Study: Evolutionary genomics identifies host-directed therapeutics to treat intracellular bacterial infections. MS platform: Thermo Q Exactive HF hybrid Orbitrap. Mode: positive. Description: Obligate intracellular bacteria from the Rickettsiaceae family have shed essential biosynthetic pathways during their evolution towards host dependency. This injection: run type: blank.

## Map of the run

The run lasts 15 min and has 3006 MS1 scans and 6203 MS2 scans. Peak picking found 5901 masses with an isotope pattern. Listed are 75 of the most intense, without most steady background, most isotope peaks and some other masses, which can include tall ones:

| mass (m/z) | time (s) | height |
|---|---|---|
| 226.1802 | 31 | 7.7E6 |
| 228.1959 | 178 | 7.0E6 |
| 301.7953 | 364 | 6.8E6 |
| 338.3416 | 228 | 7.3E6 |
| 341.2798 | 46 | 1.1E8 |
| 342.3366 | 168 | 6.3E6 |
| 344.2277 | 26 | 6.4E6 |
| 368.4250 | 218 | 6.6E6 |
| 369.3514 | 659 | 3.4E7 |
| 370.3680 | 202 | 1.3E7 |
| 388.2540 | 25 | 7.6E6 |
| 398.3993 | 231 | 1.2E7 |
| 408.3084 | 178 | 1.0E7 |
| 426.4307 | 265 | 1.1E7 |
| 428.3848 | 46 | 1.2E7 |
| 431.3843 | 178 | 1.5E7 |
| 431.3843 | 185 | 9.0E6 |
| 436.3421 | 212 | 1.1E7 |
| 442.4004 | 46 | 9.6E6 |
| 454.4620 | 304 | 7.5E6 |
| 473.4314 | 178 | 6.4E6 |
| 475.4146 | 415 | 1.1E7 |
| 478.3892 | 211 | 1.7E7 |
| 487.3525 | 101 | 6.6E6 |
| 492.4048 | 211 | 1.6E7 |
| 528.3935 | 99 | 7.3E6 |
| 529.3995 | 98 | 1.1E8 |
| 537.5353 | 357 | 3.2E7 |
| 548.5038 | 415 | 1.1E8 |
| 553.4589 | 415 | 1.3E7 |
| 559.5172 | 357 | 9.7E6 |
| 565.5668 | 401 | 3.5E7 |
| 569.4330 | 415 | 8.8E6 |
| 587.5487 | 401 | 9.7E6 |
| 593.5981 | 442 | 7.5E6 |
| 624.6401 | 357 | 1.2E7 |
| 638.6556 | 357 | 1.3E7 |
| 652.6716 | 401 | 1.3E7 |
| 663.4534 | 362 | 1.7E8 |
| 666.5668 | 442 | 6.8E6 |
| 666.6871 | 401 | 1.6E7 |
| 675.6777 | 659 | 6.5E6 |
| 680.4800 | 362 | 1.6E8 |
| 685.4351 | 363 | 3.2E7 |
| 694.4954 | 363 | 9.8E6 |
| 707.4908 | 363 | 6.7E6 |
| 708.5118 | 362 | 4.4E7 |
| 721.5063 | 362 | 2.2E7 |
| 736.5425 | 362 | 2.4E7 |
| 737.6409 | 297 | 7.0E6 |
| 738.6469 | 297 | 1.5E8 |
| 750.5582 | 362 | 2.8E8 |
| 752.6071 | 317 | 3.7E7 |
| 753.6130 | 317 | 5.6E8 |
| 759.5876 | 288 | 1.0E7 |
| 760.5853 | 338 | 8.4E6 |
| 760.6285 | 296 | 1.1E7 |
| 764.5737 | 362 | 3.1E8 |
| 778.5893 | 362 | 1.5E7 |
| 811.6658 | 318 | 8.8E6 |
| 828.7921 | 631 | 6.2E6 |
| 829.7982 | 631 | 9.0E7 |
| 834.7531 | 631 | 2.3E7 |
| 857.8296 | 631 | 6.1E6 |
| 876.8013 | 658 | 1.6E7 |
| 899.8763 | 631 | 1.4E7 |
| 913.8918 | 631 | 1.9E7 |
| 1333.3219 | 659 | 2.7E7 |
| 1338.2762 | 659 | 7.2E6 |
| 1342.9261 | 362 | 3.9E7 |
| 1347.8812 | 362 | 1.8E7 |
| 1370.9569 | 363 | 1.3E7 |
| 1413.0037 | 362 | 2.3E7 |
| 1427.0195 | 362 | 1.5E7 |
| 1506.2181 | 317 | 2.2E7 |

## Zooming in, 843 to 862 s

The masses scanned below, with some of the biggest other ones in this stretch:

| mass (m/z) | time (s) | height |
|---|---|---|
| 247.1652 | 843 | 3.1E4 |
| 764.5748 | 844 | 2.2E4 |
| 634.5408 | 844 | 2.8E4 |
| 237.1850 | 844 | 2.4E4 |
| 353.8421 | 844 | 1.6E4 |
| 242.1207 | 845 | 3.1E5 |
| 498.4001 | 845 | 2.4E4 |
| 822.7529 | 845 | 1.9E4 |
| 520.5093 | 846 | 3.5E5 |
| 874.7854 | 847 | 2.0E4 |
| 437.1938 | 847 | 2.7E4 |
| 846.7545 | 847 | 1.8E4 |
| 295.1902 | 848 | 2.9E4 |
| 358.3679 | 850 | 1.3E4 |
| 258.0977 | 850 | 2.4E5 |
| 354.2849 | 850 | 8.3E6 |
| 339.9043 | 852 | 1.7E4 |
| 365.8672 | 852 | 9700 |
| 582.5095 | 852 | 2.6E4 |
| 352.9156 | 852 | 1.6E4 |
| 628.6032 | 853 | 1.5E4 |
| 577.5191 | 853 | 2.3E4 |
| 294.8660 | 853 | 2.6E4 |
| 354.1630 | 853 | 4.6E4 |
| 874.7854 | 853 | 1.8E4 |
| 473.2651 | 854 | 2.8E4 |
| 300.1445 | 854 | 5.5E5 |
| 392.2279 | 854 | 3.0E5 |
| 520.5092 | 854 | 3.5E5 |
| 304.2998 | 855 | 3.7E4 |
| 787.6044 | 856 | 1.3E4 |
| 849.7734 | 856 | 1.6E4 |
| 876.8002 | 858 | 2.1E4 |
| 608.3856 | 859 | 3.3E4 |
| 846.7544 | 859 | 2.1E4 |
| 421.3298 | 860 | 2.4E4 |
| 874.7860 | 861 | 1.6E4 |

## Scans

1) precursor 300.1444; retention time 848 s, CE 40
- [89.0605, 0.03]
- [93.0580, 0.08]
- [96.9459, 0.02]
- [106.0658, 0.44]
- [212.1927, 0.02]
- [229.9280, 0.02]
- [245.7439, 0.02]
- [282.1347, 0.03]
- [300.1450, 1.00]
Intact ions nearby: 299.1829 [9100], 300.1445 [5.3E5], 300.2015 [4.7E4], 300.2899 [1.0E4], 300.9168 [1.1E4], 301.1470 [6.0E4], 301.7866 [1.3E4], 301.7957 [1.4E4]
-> Formula candidates: C14H22NO6+ 0.90. The first would be C14H21NO6 as [M+H]+. Assuming C14H22NO6+: assigned product ions: 282.1347 C14H20NO5+, 106.0658 C7H8N+, 89.0605 C4H9O2+.

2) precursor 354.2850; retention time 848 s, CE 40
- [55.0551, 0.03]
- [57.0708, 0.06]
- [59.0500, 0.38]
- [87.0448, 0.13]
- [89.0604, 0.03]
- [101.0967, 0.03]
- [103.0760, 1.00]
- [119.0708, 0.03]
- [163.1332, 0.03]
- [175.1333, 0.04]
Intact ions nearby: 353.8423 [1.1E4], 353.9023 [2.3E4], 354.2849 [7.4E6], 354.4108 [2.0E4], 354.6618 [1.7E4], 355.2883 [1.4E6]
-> C17H40NO6+; most likely C17H36O6 as [M+NH4]+. No structure assigned. Class: Organooxygen compounds.
Fragment ions:
  57.0708: C4H9+
  59.0500: C3H7O+
  87.0448: C4H7O2+
  103.0760: C5H11O2+
Candidates for C17H36O6 [M+NH4]+, with the chance of each:
  CCCCOCCOCCOCOCCOCCOCCCC 0.25
  not listed 0.75

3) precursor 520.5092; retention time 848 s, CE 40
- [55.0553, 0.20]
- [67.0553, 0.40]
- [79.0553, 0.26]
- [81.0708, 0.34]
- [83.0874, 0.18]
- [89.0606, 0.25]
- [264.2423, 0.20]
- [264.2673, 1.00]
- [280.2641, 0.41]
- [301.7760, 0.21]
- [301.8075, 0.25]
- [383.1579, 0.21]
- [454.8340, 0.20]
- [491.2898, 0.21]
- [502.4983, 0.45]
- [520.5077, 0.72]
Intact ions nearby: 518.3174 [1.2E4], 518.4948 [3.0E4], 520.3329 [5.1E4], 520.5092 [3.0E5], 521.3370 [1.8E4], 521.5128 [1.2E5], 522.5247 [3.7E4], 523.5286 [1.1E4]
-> By mass alone: 89.0606 C4H9O2+, 81.0708 C6H9+. Commonly read as 89.0606 (polyethylene glycol unit), though other structures fit.

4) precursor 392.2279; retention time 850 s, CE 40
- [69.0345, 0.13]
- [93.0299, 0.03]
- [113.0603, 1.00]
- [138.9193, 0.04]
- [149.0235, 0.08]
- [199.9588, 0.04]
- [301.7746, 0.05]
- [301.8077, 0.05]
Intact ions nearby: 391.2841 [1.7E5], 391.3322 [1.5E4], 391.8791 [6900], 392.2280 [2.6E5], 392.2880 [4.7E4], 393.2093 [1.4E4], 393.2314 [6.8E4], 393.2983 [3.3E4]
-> C18H34NO8+; most likely C18H30O8 as [M+NH4]+. No structure assigned.
Fragment ions:
  69.0345: C4H5O+
  113.0603: C6H9O2+
  149.0235: C8H5O3+
Candidates for C18H30O8 [M+NH4]+, with the chance of each:
  C=C(C)C(=O)OCCOCCOCCOCCOCCOC(=O)C(=C)C 0.53
  not listed 0.47

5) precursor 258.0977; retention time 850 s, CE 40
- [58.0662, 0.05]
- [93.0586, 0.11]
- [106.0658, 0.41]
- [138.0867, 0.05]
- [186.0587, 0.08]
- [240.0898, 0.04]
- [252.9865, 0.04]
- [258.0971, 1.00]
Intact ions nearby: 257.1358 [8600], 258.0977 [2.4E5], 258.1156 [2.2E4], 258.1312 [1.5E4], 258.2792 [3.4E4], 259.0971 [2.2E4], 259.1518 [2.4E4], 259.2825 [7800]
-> Neutral losses: H2O to 240.0898. By mass alone: 106.0658 C7H8N+. Formula candidates: C11H16NO6+ 0.16.

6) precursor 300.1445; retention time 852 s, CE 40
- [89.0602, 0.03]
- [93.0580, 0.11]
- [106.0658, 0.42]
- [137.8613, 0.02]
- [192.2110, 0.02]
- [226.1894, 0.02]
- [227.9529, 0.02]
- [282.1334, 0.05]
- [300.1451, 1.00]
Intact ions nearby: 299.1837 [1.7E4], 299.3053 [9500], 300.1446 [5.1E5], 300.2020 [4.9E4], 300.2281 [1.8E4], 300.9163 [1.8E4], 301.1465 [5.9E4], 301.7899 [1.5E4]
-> Formula candidates: C14H22NO6+ 0.87. The first would be C14H21NO6 as [M+H]+. Assuming C14H22NO6+: peaks explained: 106.0658 C7H8N+, 89.0602 C4H9O2+.

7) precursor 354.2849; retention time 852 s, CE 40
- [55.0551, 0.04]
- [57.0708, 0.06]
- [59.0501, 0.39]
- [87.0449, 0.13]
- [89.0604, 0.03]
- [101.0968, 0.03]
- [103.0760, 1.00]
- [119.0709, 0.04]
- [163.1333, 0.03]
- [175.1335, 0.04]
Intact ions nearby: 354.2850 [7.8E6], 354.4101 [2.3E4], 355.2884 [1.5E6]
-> C17H40NO6+; most likely C17H36O6 as [M+NH4]+. No structure assigned. Class: Organooxygen compounds.
Fragment ions:
  57.0708: C4H9+
  59.0501: C3H7O+
  87.0449: C4H7O2+
  103.0760: C5H11O2+
  175.1335: C9H19O3+
Candidates for C17H36O6 [M+NH4]+, with the chance of each:
  CCCCOCCOCCOCOCCOCCOCCCC 0.25
  not listed 0.75

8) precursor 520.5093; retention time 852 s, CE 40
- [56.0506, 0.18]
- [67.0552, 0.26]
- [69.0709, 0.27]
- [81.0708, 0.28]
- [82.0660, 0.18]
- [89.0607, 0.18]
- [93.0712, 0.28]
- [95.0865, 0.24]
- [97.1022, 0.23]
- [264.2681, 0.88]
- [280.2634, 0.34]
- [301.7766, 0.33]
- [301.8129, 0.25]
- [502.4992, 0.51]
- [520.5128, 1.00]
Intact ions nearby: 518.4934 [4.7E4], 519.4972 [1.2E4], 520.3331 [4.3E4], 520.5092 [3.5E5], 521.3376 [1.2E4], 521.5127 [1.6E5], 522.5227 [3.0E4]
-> Tentative composition C34H66NO2+.

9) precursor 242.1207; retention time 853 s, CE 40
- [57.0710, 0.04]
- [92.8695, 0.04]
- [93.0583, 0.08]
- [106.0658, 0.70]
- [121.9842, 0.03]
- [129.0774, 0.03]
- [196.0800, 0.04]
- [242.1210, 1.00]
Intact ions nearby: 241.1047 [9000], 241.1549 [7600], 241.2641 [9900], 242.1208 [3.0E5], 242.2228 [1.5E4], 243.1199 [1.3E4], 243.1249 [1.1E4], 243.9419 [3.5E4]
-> C12H20NO2S+; most likely C12H19NO2S as [M+H]+. No structure assigned. A better scan would help confirm this.
Fragment ions:
  57.0710: C4H9+
  93.0583: C6H7N+•
  106.0658: C7H8N+
  196.0800: C10H14NOS+ (loss of C2H6O)
  242.1210: C12H20NO2S+ precursor

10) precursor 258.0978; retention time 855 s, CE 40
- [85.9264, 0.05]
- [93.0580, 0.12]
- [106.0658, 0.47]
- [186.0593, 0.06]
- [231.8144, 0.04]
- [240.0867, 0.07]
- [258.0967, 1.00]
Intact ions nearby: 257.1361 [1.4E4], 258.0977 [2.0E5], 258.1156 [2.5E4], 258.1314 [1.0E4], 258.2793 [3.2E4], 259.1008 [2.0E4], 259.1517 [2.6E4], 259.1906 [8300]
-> By mass alone: 106.0658 C7H8N+. Formula candidates: C11H16NO6+ 0.65. The first would be C11H15NO6 as [M+H]+.

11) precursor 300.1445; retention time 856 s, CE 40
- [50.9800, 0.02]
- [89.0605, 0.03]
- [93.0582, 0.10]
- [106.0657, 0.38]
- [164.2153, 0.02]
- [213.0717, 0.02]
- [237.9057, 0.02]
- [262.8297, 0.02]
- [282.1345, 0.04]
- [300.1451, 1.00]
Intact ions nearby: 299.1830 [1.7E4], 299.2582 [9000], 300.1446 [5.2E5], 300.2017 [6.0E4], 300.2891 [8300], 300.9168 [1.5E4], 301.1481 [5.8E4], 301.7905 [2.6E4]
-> Formula candidates: C14H22NO6+ 0.87. The first would be C14H21NO6 as [M+H]+. Assuming C14H22NO6+: fragment formulas: 282.1345 C14H20NO5+, 106.0657 C7H8N+, 89.0605 C4H9O2+.

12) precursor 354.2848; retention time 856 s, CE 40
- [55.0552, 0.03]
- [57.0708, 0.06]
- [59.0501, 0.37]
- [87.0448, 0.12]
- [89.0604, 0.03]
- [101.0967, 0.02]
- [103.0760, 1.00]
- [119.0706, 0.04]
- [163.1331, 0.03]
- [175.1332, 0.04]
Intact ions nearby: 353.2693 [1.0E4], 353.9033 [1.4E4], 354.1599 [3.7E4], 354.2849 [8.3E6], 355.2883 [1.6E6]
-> C17H40NO6+; most likely C17H36O6 as [M+NH4]+. No structure assigned. Class: Organooxygen compounds.
Fragment ions:
  57.0708: C4H9+
  59.0501: C3H7O+
  87.0448: C4H7O2+
  103.0760: C5H11O2+
  175.1332: C9H19O3+
Candidates for C17H36O6 [M+NH4]+, with the chance of each:
  CCCCOCCOCCOCOCCOCCOCCCC 0.25
  not listed 0.75

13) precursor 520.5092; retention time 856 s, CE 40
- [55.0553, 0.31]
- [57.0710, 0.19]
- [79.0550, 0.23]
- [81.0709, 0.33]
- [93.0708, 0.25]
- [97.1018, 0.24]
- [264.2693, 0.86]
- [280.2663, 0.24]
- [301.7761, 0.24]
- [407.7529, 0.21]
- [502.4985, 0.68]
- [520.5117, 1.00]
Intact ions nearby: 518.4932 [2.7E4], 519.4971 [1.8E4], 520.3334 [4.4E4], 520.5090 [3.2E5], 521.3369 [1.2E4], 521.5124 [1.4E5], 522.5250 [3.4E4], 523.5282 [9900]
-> Cer 18:1;O2/16:0, C34H67NO3, [M+H-H2O]+; ceramide by its class-specific fragments.
Fragment ions:
  55.0553: C4H7+
  57.0710: C4H9+
  79.0550: C6H7+
  81.0709: C6H9+
  93.0708: C7H9+
  97.1018: C7H13+
  264.2693: C18H34N+
  520.5117: C34H66NO2+ precursor

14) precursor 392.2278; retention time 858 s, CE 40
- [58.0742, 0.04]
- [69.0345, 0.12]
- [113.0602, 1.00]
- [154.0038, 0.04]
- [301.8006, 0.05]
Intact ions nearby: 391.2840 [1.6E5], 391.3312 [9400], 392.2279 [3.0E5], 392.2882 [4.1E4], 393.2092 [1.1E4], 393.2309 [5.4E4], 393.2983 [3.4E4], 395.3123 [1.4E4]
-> C18H34NO8+; most likely C18H30O8 as [M+NH4]+. No structure assigned.
Fragment ions:
  69.0345: C4H5O+
  113.0602: C6H9O2+
Candidates for C18H30O8 [M+NH4]+, with the chance of each:
  C=C(C)C(=O)OCCOCCOCCOCCOCCOC(=O)C(=C)C 0.53
  not listed 0.47

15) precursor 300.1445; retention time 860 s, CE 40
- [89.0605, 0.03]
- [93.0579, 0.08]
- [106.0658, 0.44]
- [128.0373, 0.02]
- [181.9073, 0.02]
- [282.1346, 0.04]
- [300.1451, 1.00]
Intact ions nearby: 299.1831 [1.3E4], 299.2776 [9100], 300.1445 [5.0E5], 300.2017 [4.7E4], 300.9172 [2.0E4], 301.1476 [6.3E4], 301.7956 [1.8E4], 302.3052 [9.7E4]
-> Formula C14H21NO6 ([M+H]+), rings plus double bonds: 5. No structure assigned.
Fragment ions:
  89.0605: C4H9O2+
  93.0579: C6H7N+•
  106.0658: C7H8N+
  282.1346: C14H20NO5+ (loss of H2O)
  300.1451: C14H22NO6+ precursor

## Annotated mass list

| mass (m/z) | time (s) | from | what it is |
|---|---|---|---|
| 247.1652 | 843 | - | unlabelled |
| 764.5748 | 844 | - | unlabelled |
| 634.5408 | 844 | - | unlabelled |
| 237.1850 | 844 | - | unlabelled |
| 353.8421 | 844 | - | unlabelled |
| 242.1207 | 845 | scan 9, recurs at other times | probably C12H19NO2S [M+H]+ (perhaps background, or a peak's tail) |
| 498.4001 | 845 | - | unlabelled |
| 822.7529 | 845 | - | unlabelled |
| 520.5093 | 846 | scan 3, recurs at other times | unlabelled (perhaps background, or a peak's tail) |
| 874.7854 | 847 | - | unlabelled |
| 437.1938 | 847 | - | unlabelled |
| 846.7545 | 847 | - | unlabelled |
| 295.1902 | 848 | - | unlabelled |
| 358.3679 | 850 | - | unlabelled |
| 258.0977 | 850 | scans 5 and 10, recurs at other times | unlabelled (perhaps background, or a peak's tail) |
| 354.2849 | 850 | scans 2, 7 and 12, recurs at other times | probably C17H36O6 [M+NH4]+ (perhaps background, or a peak's tail) |
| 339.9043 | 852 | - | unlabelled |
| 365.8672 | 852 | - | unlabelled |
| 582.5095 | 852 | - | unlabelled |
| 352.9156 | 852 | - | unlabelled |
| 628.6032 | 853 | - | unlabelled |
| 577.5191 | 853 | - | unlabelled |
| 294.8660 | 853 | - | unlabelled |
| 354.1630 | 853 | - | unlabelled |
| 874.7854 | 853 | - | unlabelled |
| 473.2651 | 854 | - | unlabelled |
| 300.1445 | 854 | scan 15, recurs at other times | probably C14H21NO6 [M+H]+ (perhaps background, or a peak's tail) |
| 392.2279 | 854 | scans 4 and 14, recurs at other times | probably C18H30O8 [M+NH4]+ (perhaps background, or a peak's tail) |
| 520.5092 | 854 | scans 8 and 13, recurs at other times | Cer 18:1;O2/16:0, C34H67NO3 [M+H-H2O]+ (perhaps background, or a peak's tail) |
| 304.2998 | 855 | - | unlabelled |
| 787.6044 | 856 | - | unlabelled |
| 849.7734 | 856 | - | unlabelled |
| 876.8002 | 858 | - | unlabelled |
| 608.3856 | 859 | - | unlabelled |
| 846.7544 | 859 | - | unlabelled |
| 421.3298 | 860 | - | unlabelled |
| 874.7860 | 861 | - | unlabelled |